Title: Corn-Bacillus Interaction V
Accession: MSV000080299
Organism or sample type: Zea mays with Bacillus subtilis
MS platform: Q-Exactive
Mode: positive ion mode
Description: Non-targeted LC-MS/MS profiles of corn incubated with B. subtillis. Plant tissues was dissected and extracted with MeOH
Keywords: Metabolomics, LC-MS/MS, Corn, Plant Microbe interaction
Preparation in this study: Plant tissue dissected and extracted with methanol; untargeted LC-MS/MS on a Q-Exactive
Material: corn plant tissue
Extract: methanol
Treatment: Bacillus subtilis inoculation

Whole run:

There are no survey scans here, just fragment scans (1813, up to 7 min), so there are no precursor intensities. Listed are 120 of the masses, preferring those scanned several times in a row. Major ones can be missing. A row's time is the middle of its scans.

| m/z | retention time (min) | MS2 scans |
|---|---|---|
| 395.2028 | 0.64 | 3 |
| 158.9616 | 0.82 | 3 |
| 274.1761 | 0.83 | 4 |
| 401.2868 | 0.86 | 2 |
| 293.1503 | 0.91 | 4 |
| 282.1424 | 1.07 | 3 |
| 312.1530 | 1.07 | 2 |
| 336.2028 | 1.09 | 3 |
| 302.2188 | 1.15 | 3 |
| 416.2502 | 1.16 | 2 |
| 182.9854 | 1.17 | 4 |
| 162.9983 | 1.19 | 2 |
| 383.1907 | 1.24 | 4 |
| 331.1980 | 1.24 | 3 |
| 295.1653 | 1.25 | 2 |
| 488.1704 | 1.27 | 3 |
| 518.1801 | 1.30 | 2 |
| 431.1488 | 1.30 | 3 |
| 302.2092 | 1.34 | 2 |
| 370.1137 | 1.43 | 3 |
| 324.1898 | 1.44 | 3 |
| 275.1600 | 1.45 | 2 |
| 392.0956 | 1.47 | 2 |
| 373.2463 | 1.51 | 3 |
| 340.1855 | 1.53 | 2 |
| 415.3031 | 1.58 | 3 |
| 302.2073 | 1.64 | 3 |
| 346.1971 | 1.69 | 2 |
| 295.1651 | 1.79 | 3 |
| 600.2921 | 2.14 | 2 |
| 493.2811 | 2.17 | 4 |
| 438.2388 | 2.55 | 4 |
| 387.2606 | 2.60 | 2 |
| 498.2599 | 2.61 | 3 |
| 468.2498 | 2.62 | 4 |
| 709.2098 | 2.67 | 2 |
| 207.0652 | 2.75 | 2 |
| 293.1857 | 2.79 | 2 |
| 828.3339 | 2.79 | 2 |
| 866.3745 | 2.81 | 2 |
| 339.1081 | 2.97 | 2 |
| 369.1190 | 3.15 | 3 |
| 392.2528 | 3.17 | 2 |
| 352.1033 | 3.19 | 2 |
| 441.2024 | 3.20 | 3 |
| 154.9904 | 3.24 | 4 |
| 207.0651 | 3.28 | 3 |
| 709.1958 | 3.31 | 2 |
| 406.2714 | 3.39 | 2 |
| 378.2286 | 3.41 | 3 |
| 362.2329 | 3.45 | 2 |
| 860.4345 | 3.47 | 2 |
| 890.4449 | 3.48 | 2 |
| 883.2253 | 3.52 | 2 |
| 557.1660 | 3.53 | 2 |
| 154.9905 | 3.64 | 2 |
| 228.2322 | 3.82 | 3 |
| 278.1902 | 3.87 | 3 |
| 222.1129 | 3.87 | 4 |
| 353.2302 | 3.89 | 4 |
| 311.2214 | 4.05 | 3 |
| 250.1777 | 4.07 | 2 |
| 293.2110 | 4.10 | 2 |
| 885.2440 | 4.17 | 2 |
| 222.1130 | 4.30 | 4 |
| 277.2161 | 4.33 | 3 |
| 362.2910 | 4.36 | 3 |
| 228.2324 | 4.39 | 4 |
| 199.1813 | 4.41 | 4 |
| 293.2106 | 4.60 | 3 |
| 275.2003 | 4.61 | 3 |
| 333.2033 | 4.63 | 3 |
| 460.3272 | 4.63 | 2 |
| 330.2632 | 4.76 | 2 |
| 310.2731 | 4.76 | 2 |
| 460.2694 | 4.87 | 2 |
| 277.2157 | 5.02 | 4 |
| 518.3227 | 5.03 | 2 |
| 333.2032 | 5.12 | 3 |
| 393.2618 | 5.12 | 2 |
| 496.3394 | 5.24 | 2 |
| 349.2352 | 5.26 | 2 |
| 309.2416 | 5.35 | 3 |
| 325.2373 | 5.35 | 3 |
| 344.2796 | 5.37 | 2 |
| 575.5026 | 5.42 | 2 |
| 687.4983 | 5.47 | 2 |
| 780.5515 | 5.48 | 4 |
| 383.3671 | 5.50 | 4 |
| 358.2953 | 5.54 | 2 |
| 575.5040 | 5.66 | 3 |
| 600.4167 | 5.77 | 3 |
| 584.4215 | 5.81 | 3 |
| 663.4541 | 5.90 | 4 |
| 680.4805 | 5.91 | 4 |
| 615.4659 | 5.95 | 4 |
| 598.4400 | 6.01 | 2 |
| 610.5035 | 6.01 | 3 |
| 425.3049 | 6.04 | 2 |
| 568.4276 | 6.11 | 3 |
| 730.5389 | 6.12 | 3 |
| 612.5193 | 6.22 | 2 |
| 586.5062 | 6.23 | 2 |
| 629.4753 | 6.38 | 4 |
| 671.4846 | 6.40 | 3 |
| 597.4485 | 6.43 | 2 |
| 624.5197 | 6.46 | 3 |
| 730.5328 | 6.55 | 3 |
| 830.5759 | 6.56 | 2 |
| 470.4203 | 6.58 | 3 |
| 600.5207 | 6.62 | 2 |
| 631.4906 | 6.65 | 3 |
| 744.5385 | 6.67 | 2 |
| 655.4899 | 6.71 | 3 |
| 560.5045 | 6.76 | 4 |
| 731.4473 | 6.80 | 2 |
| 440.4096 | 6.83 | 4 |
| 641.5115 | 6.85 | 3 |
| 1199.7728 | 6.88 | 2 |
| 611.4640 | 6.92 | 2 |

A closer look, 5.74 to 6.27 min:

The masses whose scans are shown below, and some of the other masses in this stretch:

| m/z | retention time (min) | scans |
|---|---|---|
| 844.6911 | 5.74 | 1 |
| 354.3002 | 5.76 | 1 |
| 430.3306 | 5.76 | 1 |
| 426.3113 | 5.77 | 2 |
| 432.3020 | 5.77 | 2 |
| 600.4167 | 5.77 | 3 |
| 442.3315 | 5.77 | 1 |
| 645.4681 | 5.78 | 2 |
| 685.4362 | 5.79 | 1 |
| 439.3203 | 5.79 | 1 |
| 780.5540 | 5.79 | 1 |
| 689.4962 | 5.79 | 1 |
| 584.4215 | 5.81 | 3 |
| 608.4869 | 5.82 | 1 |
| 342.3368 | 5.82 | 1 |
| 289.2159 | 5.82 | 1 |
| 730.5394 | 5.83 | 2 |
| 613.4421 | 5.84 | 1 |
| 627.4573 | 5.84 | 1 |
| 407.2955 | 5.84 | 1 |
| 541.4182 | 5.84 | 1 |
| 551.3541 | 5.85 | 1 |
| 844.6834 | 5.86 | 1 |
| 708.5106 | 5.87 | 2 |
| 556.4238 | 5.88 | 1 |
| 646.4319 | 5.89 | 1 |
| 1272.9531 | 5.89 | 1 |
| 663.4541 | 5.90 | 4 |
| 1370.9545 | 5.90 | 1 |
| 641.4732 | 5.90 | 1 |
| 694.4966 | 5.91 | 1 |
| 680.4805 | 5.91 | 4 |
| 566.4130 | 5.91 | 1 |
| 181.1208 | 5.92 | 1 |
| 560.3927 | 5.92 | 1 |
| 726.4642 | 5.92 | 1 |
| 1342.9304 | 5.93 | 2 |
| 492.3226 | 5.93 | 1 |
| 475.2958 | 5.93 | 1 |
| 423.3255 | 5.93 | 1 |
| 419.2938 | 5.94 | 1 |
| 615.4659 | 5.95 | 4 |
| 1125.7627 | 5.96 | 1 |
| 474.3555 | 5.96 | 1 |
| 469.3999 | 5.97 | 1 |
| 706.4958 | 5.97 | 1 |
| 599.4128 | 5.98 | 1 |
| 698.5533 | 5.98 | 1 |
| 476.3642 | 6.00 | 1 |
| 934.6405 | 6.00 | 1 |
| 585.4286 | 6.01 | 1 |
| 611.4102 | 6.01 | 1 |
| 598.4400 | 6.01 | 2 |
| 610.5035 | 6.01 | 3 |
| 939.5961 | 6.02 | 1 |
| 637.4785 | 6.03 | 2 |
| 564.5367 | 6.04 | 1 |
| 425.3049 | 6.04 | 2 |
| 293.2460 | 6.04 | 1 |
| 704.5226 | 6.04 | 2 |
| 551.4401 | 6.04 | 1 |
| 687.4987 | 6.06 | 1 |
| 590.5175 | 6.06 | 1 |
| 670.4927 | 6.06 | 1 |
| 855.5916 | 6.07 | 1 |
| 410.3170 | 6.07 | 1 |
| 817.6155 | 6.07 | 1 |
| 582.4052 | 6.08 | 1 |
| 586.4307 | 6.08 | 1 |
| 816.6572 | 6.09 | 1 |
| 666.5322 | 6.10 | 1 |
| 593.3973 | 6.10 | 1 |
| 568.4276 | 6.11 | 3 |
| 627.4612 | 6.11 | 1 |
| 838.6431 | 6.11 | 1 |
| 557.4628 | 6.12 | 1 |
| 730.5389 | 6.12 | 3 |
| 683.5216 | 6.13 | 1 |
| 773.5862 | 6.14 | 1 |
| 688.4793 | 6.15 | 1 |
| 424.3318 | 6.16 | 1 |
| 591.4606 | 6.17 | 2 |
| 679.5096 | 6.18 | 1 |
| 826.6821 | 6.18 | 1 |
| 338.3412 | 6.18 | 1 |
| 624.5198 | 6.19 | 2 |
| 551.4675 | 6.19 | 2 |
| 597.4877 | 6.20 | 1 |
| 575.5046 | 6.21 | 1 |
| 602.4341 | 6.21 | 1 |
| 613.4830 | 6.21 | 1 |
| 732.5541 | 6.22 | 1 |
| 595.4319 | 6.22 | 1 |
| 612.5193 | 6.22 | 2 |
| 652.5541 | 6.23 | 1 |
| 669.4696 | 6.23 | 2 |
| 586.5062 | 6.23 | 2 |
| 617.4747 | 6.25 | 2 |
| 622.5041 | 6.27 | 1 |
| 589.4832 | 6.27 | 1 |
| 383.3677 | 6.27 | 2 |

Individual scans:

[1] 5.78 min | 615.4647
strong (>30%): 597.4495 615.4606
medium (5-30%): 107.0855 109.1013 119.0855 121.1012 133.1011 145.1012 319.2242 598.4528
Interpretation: C36H64NaO6+; most likely C36H64O6 as [M+Na]+. No structure assigned.
Peaks:
615.4606: precursor
598.4528: C36H63NaO5+•
597.4495: C36H62NaO5+ (H2O lost)
319.2242: C18H32NaO3+
145.1012: C11H13+
133.1011: C10H13+
121.1012: C9H13+
119.0855: C9H11+
109.1013: C8H13+
107.0855: C8H11+

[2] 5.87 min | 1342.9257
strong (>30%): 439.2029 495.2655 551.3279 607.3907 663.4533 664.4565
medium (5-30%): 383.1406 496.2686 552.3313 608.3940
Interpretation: Best ion formula, uncertain: C84H130NO8P2+. Another ion of the same compound would help confirm this. Some main peaks are unassigned, so the spectrum may be mixed.

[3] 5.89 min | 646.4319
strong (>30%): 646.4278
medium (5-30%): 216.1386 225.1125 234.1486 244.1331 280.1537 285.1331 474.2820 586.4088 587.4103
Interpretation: Best ion formula, uncertain: C35H61NNaO8+. This scan alone may not settle the call.
Peaks:
646.4278: precursor
586.4088: C33H57NNaO6+ (C2H4O2 lost)
474.2820: C25H41NNaO6+
285.1331: C14H21O6+
244.1331: C15H18NO2+
234.1486: C14H20NO2+
225.1125: C12H17O4+
216.1386: C14H18NO+

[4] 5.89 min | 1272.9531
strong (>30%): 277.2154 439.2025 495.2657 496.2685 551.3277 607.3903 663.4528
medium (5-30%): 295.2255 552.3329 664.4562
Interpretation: Unassigned.

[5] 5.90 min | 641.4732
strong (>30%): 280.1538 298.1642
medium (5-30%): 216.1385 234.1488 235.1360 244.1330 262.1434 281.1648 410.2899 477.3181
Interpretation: Best ion formula, uncertain: C35H65N2O8+.
Peaks:
477.3181: C23H45N2O8+
410.2899: C23H40NO5+
298.1642: C15H24NO5+
281.1648: C18H21N2O+
280.1538: C15H22NO4+
262.1434: C15H20NO3+
244.1330: C15H18NO2+
235.1360: C17H17N+•
234.1488: C14H20NO2+
216.1385: C14H18NO+

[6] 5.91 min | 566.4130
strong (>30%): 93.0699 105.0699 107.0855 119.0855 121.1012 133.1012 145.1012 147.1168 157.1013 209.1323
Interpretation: Fragments with one fitting formula: 157.1013 C12H13+, 147.1168 C11H15+, 145.1012 C11H13+, 133.1012 C10H13+, 121.1012 C9H13+, 119.0855 C9H11+, 107.0855 C8H11+, 105.0699 C8H9+, 93.0699 C7H9+.

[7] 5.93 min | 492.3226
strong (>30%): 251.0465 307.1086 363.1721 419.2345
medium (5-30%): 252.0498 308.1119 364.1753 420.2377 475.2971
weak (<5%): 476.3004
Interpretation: [M+NH4]+ of C28H43O4P; best candidate, uncertain: bis(2,4-ditert-butylphenyl) hydrogen phosphate, CC(C)(C)c1ccc(OP(=O)(O)Oc2ccc(C(C)(C)C)cc2C(C)(C)C)c(C(C)(C)C)c1. Class: Organic phosphoric acids and derivatives.
Peaks:
475.2971: C28H44O4P+ (NH3 lost)
419.2345: C24H36O4P+ (C4H11N lost)
363.1721: C20H28O4P+
307.1086: C16H20O4P+
251.0465: C12H12O4P+
Chance of each structure for C28H43O4P [M+NH4]+:
64% bis(2,4-ditert-butylphenyl) hydrogen phosphate, CC(C)(C)c1ccc(OP(=O)(O)Oc2ccc(C(C)(C)C)cc2C(C)(C)C)c(C(C)(C)C)c1
4% bis(2,6-ditert-butylphenyl) hydrogen phosphate, CC(C)(C)c1cccc(C(C)(C)C)c1OP(=O)(O)Oc1c(C(C)(C)C)cccc1C(C)(C)C
3% bis(3,5-ditert-butylphenyl) hydrogen phosphate, CC(C)(C)c1cc(OP(=O)(O)Oc2cc(C(C)(C)C)cc(C(C)(C)C)c2)cc(C(C)(C)C)c1
29% other

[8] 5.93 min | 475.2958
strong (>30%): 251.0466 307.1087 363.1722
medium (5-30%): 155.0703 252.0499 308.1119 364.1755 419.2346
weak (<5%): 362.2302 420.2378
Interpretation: Appears at about the same time as scan 7, and together they fit one molecule, C28H43O4P, as [M+NH4]+ there and [M+H]+ here. That would make the ion C28H44O4P+.
Peaks:
419.2346: C24H36O4P+ (C4H8 lost)
363.1722: C20H28O4P+
307.1087: C16H20O4P+
251.0466: C12H12O4P+

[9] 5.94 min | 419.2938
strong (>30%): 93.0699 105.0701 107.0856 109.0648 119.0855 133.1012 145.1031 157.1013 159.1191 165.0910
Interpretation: Best ion formula, uncertain: C29H39O2+.
Peaks:
165.0910: C10H13O2+
157.1013: C12H13+
133.1012: C10H13+
119.0855: C9H11+
109.0648: C7H9O+
107.0856: C8H11+
105.0701: C8H9+
93.0699: C7H9+

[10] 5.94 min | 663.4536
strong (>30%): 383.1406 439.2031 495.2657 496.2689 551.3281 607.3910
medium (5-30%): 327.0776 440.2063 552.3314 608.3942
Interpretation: C42H63O4P, seen as [M+H]+. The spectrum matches Tris(2,4-di-tert-butylphenyl)phosphate, CC(C)(C)c1ccc(OP(=O)(Oc2ccc(C(C)(C)C)cc2C(C)(C)C)Oc2ccc(C(C)(C)C)cc2C(C)(C)C)c(C(C)(C)C)c1 (MSI level 2).
Peaks:
607.3910: C38H56O4P+ (C4H8 lost)
551.3281: C34H48O4P+
495.2657: C30H40O4P+
439.2031: C26H32O4P+
383.1406: C22H24O4P+
327.0776: C18H16O4P+

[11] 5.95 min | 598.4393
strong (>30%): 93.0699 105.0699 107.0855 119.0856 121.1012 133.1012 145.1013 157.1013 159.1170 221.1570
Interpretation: Fragments with one fitting formula: 159.1170 C12H15+, 157.1013 C12H13+, 145.1013 C11H13+, 133.1012 C10H13+, 121.1012 C9H13+, 119.0856 C9H11+, 107.0855 C8H11+, 105.0699 C8H9+, 93.0699 C7H9+.

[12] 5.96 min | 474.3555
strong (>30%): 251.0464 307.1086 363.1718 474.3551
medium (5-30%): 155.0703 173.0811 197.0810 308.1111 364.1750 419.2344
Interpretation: No confident match or formula.

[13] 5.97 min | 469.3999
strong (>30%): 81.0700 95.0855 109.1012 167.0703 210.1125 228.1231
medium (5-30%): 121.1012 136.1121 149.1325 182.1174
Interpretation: Fragments with one fitting formula: 149.1325 C11H17+, 136.1121 C9H14N+, 121.1012 C9H13+, 109.1012 C8H13+, 95.0855 C7H11+, 81.0700 C6H9+. Ranked ion formulas (unconfirmed): C27H53N2O4+, score 0.42.

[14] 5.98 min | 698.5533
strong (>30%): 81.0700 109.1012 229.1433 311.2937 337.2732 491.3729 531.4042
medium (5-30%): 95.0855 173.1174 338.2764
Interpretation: C40H76NO8+; most likely C40H72O8 as [M+NH4]+. No structure assigned.
Peaks:
337.2732: C21H37O3+
311.2937: C20H39O2+
229.1433: C12H21O4+
173.1174: C9H17O3+
109.1012: C8H13+
95.0855: C7H11+
81.0700: C6H9+

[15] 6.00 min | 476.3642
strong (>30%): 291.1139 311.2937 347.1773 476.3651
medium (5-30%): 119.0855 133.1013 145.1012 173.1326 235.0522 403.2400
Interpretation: Fragments with one fitting formula: 173.1326 C13H17+, 145.1012 C11H13+, 133.1013 C10H13+, 119.0855 C9H11+.

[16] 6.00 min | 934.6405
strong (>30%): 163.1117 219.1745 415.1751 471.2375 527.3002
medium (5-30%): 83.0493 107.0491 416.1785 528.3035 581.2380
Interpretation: Likely CC(C)(C)c1cc(CCC(=O)OCC(CO)(COC(=O)CCc2cc(C(C)(C)C)c(O)c(C(C)(C)C)c2)COC(=O)CCc2cc(C(C)(C)C)c(O)c(C(C)(C)C)c2)cc(C(C)(C)C)c1O (C56H84O10, [M+NH4]+).
Peaks:
581.2380: C32H37O10+
527.3002: C31H43O7+
471.2375: C27H35O7+
415.1751: C23H27O7+
219.1745: C15H23O+ from *Cc1cc(C(C)(C)C)c(O)c(C(C)(C)C)c1
163.1117: C11H15O+
107.0491: C7H7O+ hydroxybenzyl
83.0493: C5H7O+
Chance of each structure for C56H84O10 [M+NH4]+:
75% CC(C)(C)c1cc(CCC(=O)OCC(CO)(COC(=O)CCc2cc(C(C)(C)C)c(O)c(C(C)(C)C)c2)COC(=O)CCc2cc(C(C)(C)C)c(O)c(C(C)(C)C)c2)cc(C(C)(C)C)c1O
25% other

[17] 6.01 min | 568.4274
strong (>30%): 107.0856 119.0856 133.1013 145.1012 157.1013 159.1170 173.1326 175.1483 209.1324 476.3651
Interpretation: Fragments with one fitting formula: 173.1326 C13H17+, 159.1170 C12H15+, 157.1013 C12H13+, 145.1012 C11H13+, 133.1013 C10H13+, 119.0856 C9H11+, 107.0856 C8H11+. Ranked ion formulas (unconfirmed): C36H59NO2P+, score 0.08.

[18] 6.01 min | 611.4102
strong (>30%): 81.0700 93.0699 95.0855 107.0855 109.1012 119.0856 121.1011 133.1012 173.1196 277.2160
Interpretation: Fragments with one fitting formula: 133.1012 C10H13+, 121.1011 C9H13+, 119.0856 C9H11+, 109.1012 C8H13+, 107.0855 C8H11+, 95.0855 C7H11+, 93.0699 C7H9+, 81.0700 C6H9+.

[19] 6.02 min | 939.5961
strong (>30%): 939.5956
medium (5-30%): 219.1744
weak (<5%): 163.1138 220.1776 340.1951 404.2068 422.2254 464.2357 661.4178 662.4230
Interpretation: Comes out with scan 16, and together they fit one molecule, C56H84O10, as [M+NH4]+ there and [M+Na]+ here. That would make the ion C56H84NaO10+.
Peaks:
939.5956: precursor
404.2068: C19H32O9+•
219.1744: C15H23O+
Chance of each structure for C56H84O10 [M+Na]+:
34% CC(C)(C)c1cc(CCC(=O)OCC(CO)(COC(=O)CCc2cc(C(C)(C)C)c(O)c(C(C)(C)C)c2)COC(=O)CCc2cc(C(C)(C)C)c(O)c(C(C)(C)C)c2)cc(C(C)(C)C)c1O
66% other

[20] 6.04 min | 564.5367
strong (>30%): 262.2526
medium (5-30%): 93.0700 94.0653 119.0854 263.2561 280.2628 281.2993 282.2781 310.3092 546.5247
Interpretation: C36H70NO3+; most likely C36H69NO3 as [M+H]+. No structure assigned. This scan alone may not settle the call.
Peaks:
546.5247: C36H68NO2+ (H2O lost)
310.3092: C20H40NO+
282.2781: C18H36NO+
280.2628: C18H34NO+
262.2526: C18H32N+
119.0854: C9H11+
94.0653: C6H8N+
93.0700: C7H9+

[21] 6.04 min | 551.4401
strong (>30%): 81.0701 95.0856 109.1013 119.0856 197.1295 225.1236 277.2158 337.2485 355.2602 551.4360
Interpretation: Best ion formula, uncertain: C32H59N2O5+. This scan alone may not settle the call.
Peaks:
551.4360: precursor
355.2602: C19H35N2O4+
337.2485: C19H33N2O3+
277.2158: C18H29O2+
225.1236: C11H17N2O3+
197.1295: C10H17N2O2+
119.0856: C9H11+
109.1013: C8H13+
95.0856: C7H11+
81.0701: C6H9+

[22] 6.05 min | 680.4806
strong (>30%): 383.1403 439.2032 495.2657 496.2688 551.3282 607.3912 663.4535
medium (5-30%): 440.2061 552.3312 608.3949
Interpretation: Appears at about the same time as scan 10, and the two masses fit one molecule, C42H63O4P, as [M+H]+ there and [M+NH4]+ here. Likely Tris(2,4-di-tert-butylphenyl)phosphate, CC(C)(C)c1ccc(OP(=O)(Oc2ccc(C(C)(C)C)cc2C(C)(C)C)Oc2ccc(C(C)(C)C)cc2C(C)(C)C)c(C(C)(C)C)c1 (C42H63O4P, [M+NH4]+).
Peaks:
663.4535: C42H64O4P+ (NH3 lost)
607.3912: C38H56O4P+ (C4H11N lost)
551.3282: C34H48O4P+
495.2657: C30H40O4P+
439.2032: C26H32O4P+
383.1403: C22H24O4P+
Chance of each structure for C42H63O4P [M+NH4]+:
84% Tris(2,4-di-tert-butylphenyl)phosphate, CC(C)(C)c1ccc(OP(=O)(Oc2ccc(C(C)(C)C)cc2C(C)(C)C)Oc2ccc(C(C)(C)C)cc2C(C)(C)C)c(C(C)(C)C)c1
16% other

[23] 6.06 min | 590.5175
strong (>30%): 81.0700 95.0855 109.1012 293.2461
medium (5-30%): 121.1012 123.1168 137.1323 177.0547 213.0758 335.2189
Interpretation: C37H68NO4+; most likely C37H64O4 as [M+NH4]+. No structure assigned.
Peaks:
293.2461: C19H33O2+
177.0547: C10H9O3+
137.1323: C10H17+
123.1168: C9H15+
121.1012: C9H13+
109.1012: C8H13+
95.0855: C7H11+
81.0700: C6H9+
Chance of each structure for C37H64O4 [M+NH4]+:
6% octadeca-9,12-dienoyloxymethyl octadeca-9,12-dienoate, CCCCCC=CCC=CCCCCCCCC(=O)OCOC(=O)CCCCCCCC=CCC=CCCCCC
4% CCCCCC=CCC=CCCCCCCCC(=O)OC(C=CCC=CCCCCCC)CCCCCCC(=O)O
90% other

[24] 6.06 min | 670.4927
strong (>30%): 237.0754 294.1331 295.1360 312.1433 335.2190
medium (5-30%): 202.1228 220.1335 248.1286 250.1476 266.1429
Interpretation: Not annotated.

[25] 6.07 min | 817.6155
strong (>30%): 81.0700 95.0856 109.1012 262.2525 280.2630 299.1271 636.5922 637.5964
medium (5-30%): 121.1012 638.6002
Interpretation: Fragments with one fitting formula: 121.1012 C9H13+, 109.1012 C8H13+, 95.0856 C7H11+, 81.0700 C6H9+.

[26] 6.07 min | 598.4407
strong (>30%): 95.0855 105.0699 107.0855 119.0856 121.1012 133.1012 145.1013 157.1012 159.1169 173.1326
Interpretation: Fragments with one fitting formula: 173.1326 C13H17+, 159.1169 C12H15+, 157.1012 C12H13+, 145.1013 C11H13+, 133.1012 C10H13+, 121.1012 C9H13+, 119.0856 C9H11+, 107.0855 C8H11+, 105.0699 C8H9+, 95.0855 C7H11+. Ranked ion formulas (unconfirmed): C44H56N+, score 0.10.

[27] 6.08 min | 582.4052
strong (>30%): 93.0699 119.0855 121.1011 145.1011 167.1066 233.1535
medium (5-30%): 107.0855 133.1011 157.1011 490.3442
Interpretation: Fragments with one fitting formula: 157.1011 C12H13+, 145.1011 C11H13+, 133.1011 C10H13+, 121.1011 C9H13+, 119.0855 C9H11+, 107.0855 C8H11+, 93.0699 C7H9+. Ranked ion formulas (unconfirmed): C29H62NO6P2+, score 0.16.

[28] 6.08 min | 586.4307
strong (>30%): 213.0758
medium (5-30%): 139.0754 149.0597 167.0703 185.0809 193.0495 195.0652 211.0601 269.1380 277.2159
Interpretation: Best ion formula, uncertain: C32H60NO8+.
Peaks:
277.2159: C18H29O2+
269.1380: C14H21O5+
213.0758: C10H13O5+
211.0601: C10H11O5+
195.0652: C10H11O4+
193.0495: C10H9O4+
185.0809: C9H13O4+
167.0703: C9H11O3+
149.0597: C9H9O2+
139.0754: C8H11O2+

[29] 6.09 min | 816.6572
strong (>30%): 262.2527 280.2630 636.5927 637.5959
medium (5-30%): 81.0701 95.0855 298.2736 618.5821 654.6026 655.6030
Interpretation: C46H90NO10+; most likely C46H89NO10 as [M+H]+. No structure assigned.
Peaks:
654.6026: C40H80NO5+
636.5927: C40H78NO4+
618.5821: C40H76NO3+
298.2736: C18H36NO2+
280.2630: C18H34NO+
262.2527: C18H32N+
95.0855: C7H11+
81.0701: C6H9+

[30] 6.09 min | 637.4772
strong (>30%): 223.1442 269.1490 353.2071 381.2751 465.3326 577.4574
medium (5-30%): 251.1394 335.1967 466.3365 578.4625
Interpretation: Losses from the precursor: C2H4O2 to 577.4574. Ranked ion formulas (unconfirmed): C36H65N2O7+, score 0.13.

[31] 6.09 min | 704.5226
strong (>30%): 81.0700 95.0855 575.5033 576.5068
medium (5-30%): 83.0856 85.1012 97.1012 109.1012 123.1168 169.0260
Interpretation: C38H75NO8P+; most likely C38H71O8P as [M+NH4]+. No structure assigned. Class: Glycerophospholipids.
Peaks:
575.5033: C37H67O4+
169.0260: C4H10O5P+
123.1168: C9H15+
109.1012: C8H13+
97.1012: C7H13+
95.0855: C7H11+
85.1012: C6H13+
83.0856: C6H11+
81.0700: C6H9+

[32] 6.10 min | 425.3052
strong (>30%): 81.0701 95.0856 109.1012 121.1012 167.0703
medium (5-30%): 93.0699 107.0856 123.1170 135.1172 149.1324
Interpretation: C28H41O3+; most likely C28H40O3 as [M+H]+. No structure assigned. Class: Prenol lipids.
Peaks:
167.0703: C9H11O3+
149.1324: C11H17+
135.1172: C10H15+
123.1170: C9H15+
121.1012: C9H13+
109.1012: C8H13+
107.0856: C8H11+
95.0856: C7H11+
93.0699: C7H9+
81.0701: C6H9+
Chance of each structure for C28H40O3 [M+H]+:
45% COC1=CC(=O)C(C)=C(CC=C(C)CCC=C(C)CCC=C(C)CCC=C(C)C)C1=O
3% COC1=CC(=O)C(CC=C(C)CCC=C(C)CCC=C(C)CCC=C(C)C)=C(C)C1=O (in silico)
52% other

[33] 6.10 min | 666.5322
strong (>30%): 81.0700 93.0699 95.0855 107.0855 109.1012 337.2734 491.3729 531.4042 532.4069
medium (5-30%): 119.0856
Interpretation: Fragments with one fitting formula: 119.0856 C9H11+, 109.1012 C8H13+, 107.0855 C8H11+, 95.0855 C7H11+, 93.0699 C7H9+, 81.0700 C6H9+.

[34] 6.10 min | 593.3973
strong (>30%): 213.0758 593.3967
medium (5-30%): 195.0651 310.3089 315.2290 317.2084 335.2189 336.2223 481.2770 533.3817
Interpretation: Not annotated.

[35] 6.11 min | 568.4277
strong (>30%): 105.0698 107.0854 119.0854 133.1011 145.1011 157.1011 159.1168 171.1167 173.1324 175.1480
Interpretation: Fragments with one fitting formula: 173.1324 C13H17+, 171.1167 C13H15+, 159.1168 C12H15+, 157.1011 C12H13+, 145.1011 C11H13+, 133.1011 C10H13+, 119.0854 C9H11+, 107.0854 C8H11+, 105.0698 C8H9+. Ranked ion formulas (unconfirmed): C36H59NO2P+, score 0.09.

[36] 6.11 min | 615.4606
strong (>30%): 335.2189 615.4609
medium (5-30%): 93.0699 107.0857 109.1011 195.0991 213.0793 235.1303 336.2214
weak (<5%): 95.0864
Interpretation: C36H64NaO6+; most likely C36H64O6 as [M+Na]+. No structure assigned.
Peaks:
615.4609: precursor
335.2189: C18H32NaO4+
235.1303: C12H20NaO3+
195.0991: C9H16NaO3+
109.1011: C8H13+
107.0857: C8H11+
95.0864: C7H11+
93.0699: C7H9+

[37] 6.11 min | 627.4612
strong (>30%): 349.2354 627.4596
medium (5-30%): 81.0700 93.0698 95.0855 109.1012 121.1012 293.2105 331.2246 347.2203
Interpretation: Best ion formula, uncertain: C39H63O6+.
Peaks:
627.4596: precursor
349.2354: C21H33O4+
347.2203: C21H31O4+
331.2246: C21H31O3+
293.2105: C18H29O3+
121.1012: C9H13+
109.1012: C8H13+
95.0855: C7H11+
93.0698: C7H9+
81.0700: C6H9+

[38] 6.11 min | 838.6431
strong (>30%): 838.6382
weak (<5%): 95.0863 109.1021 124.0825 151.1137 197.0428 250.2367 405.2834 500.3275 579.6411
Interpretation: Elutes with scan 29, and the two masses fit one molecule, C46H89NO10, as [M+H]+ there and [M+Na]+ here. So this ion is probably C46H89NNaO10+.
Peaks:
838.6382: precursor
579.6411: C40H83O+
405.2834: C21H41O7+
197.0428: C7H10NaO5+
109.1021: C8H13+
95.0863: C7H11+

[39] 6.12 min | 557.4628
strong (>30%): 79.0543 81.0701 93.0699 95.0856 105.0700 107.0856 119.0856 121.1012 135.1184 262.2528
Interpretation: Fragments with one fitting formula: 121.1012 C9H13+, 119.0856 C9H11+, 107.0856 C8H11+, 105.0700 C8H9+, 95.0856 C7H11+, 93.0699 C7H9+, 81.0701 C6H9+, 79.0543 C6H7+.

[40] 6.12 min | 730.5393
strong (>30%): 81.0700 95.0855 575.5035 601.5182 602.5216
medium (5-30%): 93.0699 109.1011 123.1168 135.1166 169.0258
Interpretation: Best ion formula, uncertain: C40H77NO8P+. This scan alone may not settle the call.
Peaks:
601.5182: C39H69O4+
575.5035: C37H67O4+
169.0258: C4H10O5P+
135.1166: C10H15+
123.1168: C9H15+
109.1011: C8H13+
95.0855: C7H11+
93.0699: C7H9+
81.0700: C6H9+

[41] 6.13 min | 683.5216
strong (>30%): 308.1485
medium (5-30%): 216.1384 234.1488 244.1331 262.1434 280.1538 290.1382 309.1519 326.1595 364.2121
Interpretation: Best ion formula, uncertain: C38H71N2O8+.
Peaks:
364.2121: C20H30NO5+
326.1595: C16H24NO6+
308.1485: C16H22NO5+
290.1382: C16H20NO4+
280.1538: C15H22NO4+
262.1434: C15H20NO3+
244.1331: C15H18NO2+
234.1488: C14H20NO2+
216.1384: C14H18NO+

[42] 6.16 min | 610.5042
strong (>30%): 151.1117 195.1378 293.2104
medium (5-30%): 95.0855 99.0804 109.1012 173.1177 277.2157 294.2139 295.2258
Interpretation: C36H68NO6+; most likely C36H64O6 as [M+NH4]+. No structure assigned. This scan alone may not settle the call.
Peaks:
295.2258: C18H31O3+
293.2104: C18H29O3+
277.2157: C18H29O2+
195.1378: C12H19O2+
173.1177: C9H17O3+
151.1117: C10H15O+
109.1012: C8H13+
99.0804: C6H11O+
95.0855: C7H11+

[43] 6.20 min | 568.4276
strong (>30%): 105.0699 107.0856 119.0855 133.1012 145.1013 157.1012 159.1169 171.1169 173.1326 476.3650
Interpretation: Fragments with one fitting formula: 173.1326 C13H17+, 171.1169 C13H15+, 159.1169 C12H15+, 157.1012 C12H13+, 145.1013 C11H13+, 133.1012 C10H13+, 119.0855 C9H11+, 107.0856 C8H11+, 105.0699 C8H9+. Ranked ion formulas (unconfirmed): C36H59NO2P+, score 0.08.

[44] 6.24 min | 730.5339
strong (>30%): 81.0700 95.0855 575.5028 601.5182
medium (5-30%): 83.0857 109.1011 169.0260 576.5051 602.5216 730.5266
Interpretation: Best ion formula, uncertain: C40H77NO8P+. This scan alone may not settle the call.
Peaks:
601.5182: C39H69O4+
575.5028: C37H67O4+
169.0260: C4H10O5P+
109.1011: C8H13+
95.0855: C7H11+
83.0857: C6H11+
81.0700: C6H9+

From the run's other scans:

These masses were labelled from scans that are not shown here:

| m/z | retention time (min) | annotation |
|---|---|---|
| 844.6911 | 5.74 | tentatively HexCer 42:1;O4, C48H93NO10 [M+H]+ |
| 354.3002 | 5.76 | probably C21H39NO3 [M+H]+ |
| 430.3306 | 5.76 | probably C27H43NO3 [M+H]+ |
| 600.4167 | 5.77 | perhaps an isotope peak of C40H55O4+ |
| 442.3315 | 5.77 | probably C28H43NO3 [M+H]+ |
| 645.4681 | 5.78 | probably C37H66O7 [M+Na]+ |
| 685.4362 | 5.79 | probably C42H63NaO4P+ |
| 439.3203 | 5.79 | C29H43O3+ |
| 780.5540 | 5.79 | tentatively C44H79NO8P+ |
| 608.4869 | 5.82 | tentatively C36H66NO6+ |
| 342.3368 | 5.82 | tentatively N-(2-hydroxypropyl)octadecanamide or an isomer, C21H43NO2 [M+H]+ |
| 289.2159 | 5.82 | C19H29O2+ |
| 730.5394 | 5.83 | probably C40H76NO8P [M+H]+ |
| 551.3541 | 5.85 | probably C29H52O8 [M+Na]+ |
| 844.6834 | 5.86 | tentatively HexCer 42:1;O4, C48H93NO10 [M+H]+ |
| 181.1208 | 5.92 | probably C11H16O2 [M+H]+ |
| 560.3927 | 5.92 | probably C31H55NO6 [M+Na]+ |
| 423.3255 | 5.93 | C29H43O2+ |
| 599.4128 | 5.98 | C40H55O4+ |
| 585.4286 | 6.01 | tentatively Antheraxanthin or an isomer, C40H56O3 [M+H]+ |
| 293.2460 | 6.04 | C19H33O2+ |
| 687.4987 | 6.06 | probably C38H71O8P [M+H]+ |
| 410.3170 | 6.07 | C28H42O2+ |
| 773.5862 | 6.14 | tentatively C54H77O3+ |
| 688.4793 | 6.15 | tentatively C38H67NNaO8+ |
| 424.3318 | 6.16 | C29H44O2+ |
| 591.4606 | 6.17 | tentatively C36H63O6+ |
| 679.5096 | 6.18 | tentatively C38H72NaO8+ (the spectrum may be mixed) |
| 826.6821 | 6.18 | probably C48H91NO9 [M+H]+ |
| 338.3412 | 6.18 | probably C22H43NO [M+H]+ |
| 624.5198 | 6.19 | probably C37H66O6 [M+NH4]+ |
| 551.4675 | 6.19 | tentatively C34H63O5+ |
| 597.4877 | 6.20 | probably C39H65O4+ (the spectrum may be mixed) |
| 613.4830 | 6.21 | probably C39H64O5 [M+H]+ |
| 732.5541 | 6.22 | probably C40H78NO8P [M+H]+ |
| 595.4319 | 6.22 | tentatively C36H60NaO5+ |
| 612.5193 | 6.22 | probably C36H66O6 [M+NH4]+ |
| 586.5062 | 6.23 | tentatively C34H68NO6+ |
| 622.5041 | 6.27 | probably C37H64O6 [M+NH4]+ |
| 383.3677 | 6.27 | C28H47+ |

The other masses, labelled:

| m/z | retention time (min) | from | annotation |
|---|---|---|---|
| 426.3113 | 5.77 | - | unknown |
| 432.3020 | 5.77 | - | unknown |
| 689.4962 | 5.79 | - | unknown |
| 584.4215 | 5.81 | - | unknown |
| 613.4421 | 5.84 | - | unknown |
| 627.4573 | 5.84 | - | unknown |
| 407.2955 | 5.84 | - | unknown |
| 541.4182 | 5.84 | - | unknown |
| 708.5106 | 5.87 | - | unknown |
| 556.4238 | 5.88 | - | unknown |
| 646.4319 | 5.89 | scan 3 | tentatively C35H61NNaO8+ |
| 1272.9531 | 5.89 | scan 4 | unknown |
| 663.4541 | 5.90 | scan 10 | putatively Tris(2,4-di-tert-butylphenyl)phosphate, C42H63O4P [M+H]+, usually a lab contaminant |
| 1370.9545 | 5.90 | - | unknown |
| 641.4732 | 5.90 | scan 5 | tentatively C35H65N2O8+ |
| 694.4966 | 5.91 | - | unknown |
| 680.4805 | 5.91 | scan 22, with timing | probably [M+NH4]+ of the molecule that gives 663.4541 (putatively Tris(2,4-di-tert-butylphenyl)phosphate), usually a lab contaminant |
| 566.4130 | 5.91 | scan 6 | unknown |
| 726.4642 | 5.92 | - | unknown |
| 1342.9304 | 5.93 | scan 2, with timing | probably [2M+NH4]+ of the molecule that gives 663.4541 (putatively Tris(2,4-di-tert-butylphenyl)phosphate), usually a lab contaminant |
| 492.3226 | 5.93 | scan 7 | tentatively bis(2,4-ditert-butylphenyl) hydrogen phosphate, C28H43O4P [M+NH4]+, usually a lab contaminant |
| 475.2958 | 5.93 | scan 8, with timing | probably [M+H]+ of the molecule that gives 492.3226 (C28H43O4P), usually a lab contaminant |
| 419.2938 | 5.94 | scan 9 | tentatively C29H39O2+ |
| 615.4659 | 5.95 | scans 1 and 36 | probably C36H64O6 [M+Na]+ |
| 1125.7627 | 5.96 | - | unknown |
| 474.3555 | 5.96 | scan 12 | unknown |
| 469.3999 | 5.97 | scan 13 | unknown |
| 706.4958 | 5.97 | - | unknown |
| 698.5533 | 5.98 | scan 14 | probably C40H72O8 [M+NH4]+ |
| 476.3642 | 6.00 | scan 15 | unknown |
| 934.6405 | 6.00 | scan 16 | likely CC(C)(C)c1cc(CCC(=O)OCC(CO)(COC(=O)CCc2cc(C(C)(C)C)c(O)c(C(C)(C)C)c2)COC(=O)CCc2cc(C(C)(C)C)c(O)c(C(C)(C)C)c2)cc(C(C)(C)C)c1O, C56H84O10 [M+NH4]+, usually a lab contaminant |
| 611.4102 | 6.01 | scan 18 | unknown |
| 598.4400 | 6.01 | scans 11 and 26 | unknown |
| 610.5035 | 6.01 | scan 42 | probably C36H64O6 [M+NH4]+ |
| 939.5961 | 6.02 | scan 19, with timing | probably [M+Na]+ of the molecule that gives 934.6405 (C56H84O10), usually a lab contaminant |
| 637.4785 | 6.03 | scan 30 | unknown |
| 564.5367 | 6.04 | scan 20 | probably C36H69NO3 [M+H]+ |
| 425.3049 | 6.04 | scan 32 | probably C28H40O3 [M+H]+ |
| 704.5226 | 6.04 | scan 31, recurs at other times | probably C38H71O8P [M+NH4]+ (perhaps background, or a peak's tail) |
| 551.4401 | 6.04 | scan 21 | tentatively C32H59N2O5+ |
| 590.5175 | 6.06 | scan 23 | probably C37H64O4 [M+NH4]+ |
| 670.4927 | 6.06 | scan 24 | unknown |
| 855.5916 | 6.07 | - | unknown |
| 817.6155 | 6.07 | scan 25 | unknown |
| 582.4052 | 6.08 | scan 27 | unknown |
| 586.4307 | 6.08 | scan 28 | tentatively C32H60NO8+ |
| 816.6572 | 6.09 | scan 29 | probably C46H89NO10 [M+H]+ |
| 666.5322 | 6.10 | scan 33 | unknown |
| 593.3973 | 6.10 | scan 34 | unknown |
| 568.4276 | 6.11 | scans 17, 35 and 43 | unknown |
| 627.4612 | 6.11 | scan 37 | tentatively C39H63O6+ |
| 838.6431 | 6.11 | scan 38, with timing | probably [M+Na]+ of the molecule that gives 816.6572 (C46H89NO10) |
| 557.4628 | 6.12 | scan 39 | unknown |
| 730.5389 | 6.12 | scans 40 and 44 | tentatively C40H77NO8P+ |
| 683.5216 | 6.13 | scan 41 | tentatively C38H71N2O8+ |
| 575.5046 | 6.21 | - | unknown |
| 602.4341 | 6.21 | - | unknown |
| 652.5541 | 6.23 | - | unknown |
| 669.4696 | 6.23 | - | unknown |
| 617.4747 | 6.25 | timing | probably [M+Na]+ of the molecule that gives 612.5193 (C36H66O6) |
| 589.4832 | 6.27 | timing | probably [M+H-H2O]+ of the molecule that gives 624.5198 (C37H66O6) |

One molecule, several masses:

- At 5.90 min, 3 masses probably come from one molecule, putatively Tris(2,4-di-tert-butylphenyl)phosphate (C42H63O4P), usually a lab contaminant: 663.4541 [M+H]+, 680.4805 [M+NH4]+ and 1342.9304 [2M+NH4]+.
- At 5.93 min, 2 masses probably come from one molecule, tentatively bis(2,4-ditert-butylphenyl) hydrogen phosphate (C28H43O4P), usually a lab contaminant: 492.3226 [M+NH4]+ and 475.2958 [M+H]+.
- At 6.00 min, 2 masses probably come from one molecule, likely CC(C)(C)c1cc(CCC(=O)OCC(CO)(COC(=O)CCc2cc(C(C)(C)C)c(O)c(C(C)(C)C)c2)COC(=O)CCc2cc(C(C)(C)C)c(O)c(C(C)(C)C)c2)cc(C(C)(C)C)c1O (C56H84O10), usually a lab contaminant: 934.6405 [M+NH4]+ and 939.5961 [M+Na]+.
- At 6.09 min, 2 masses probably come from one molecule, C46H89NO10: 816.6572 [M+H]+ and 838.6431 [M+Na]+.
- At 6.19 min, 2 masses probably come from one molecule, C37H66O6: 624.5198 [M+NH4]+ and 589.4832 [M+H-H2O]+.
- At 6.22 min, 2 masses probably come from one molecule, C36H66O6: 612.5193 [M+NH4]+ and 617.4747 [M+Na]+.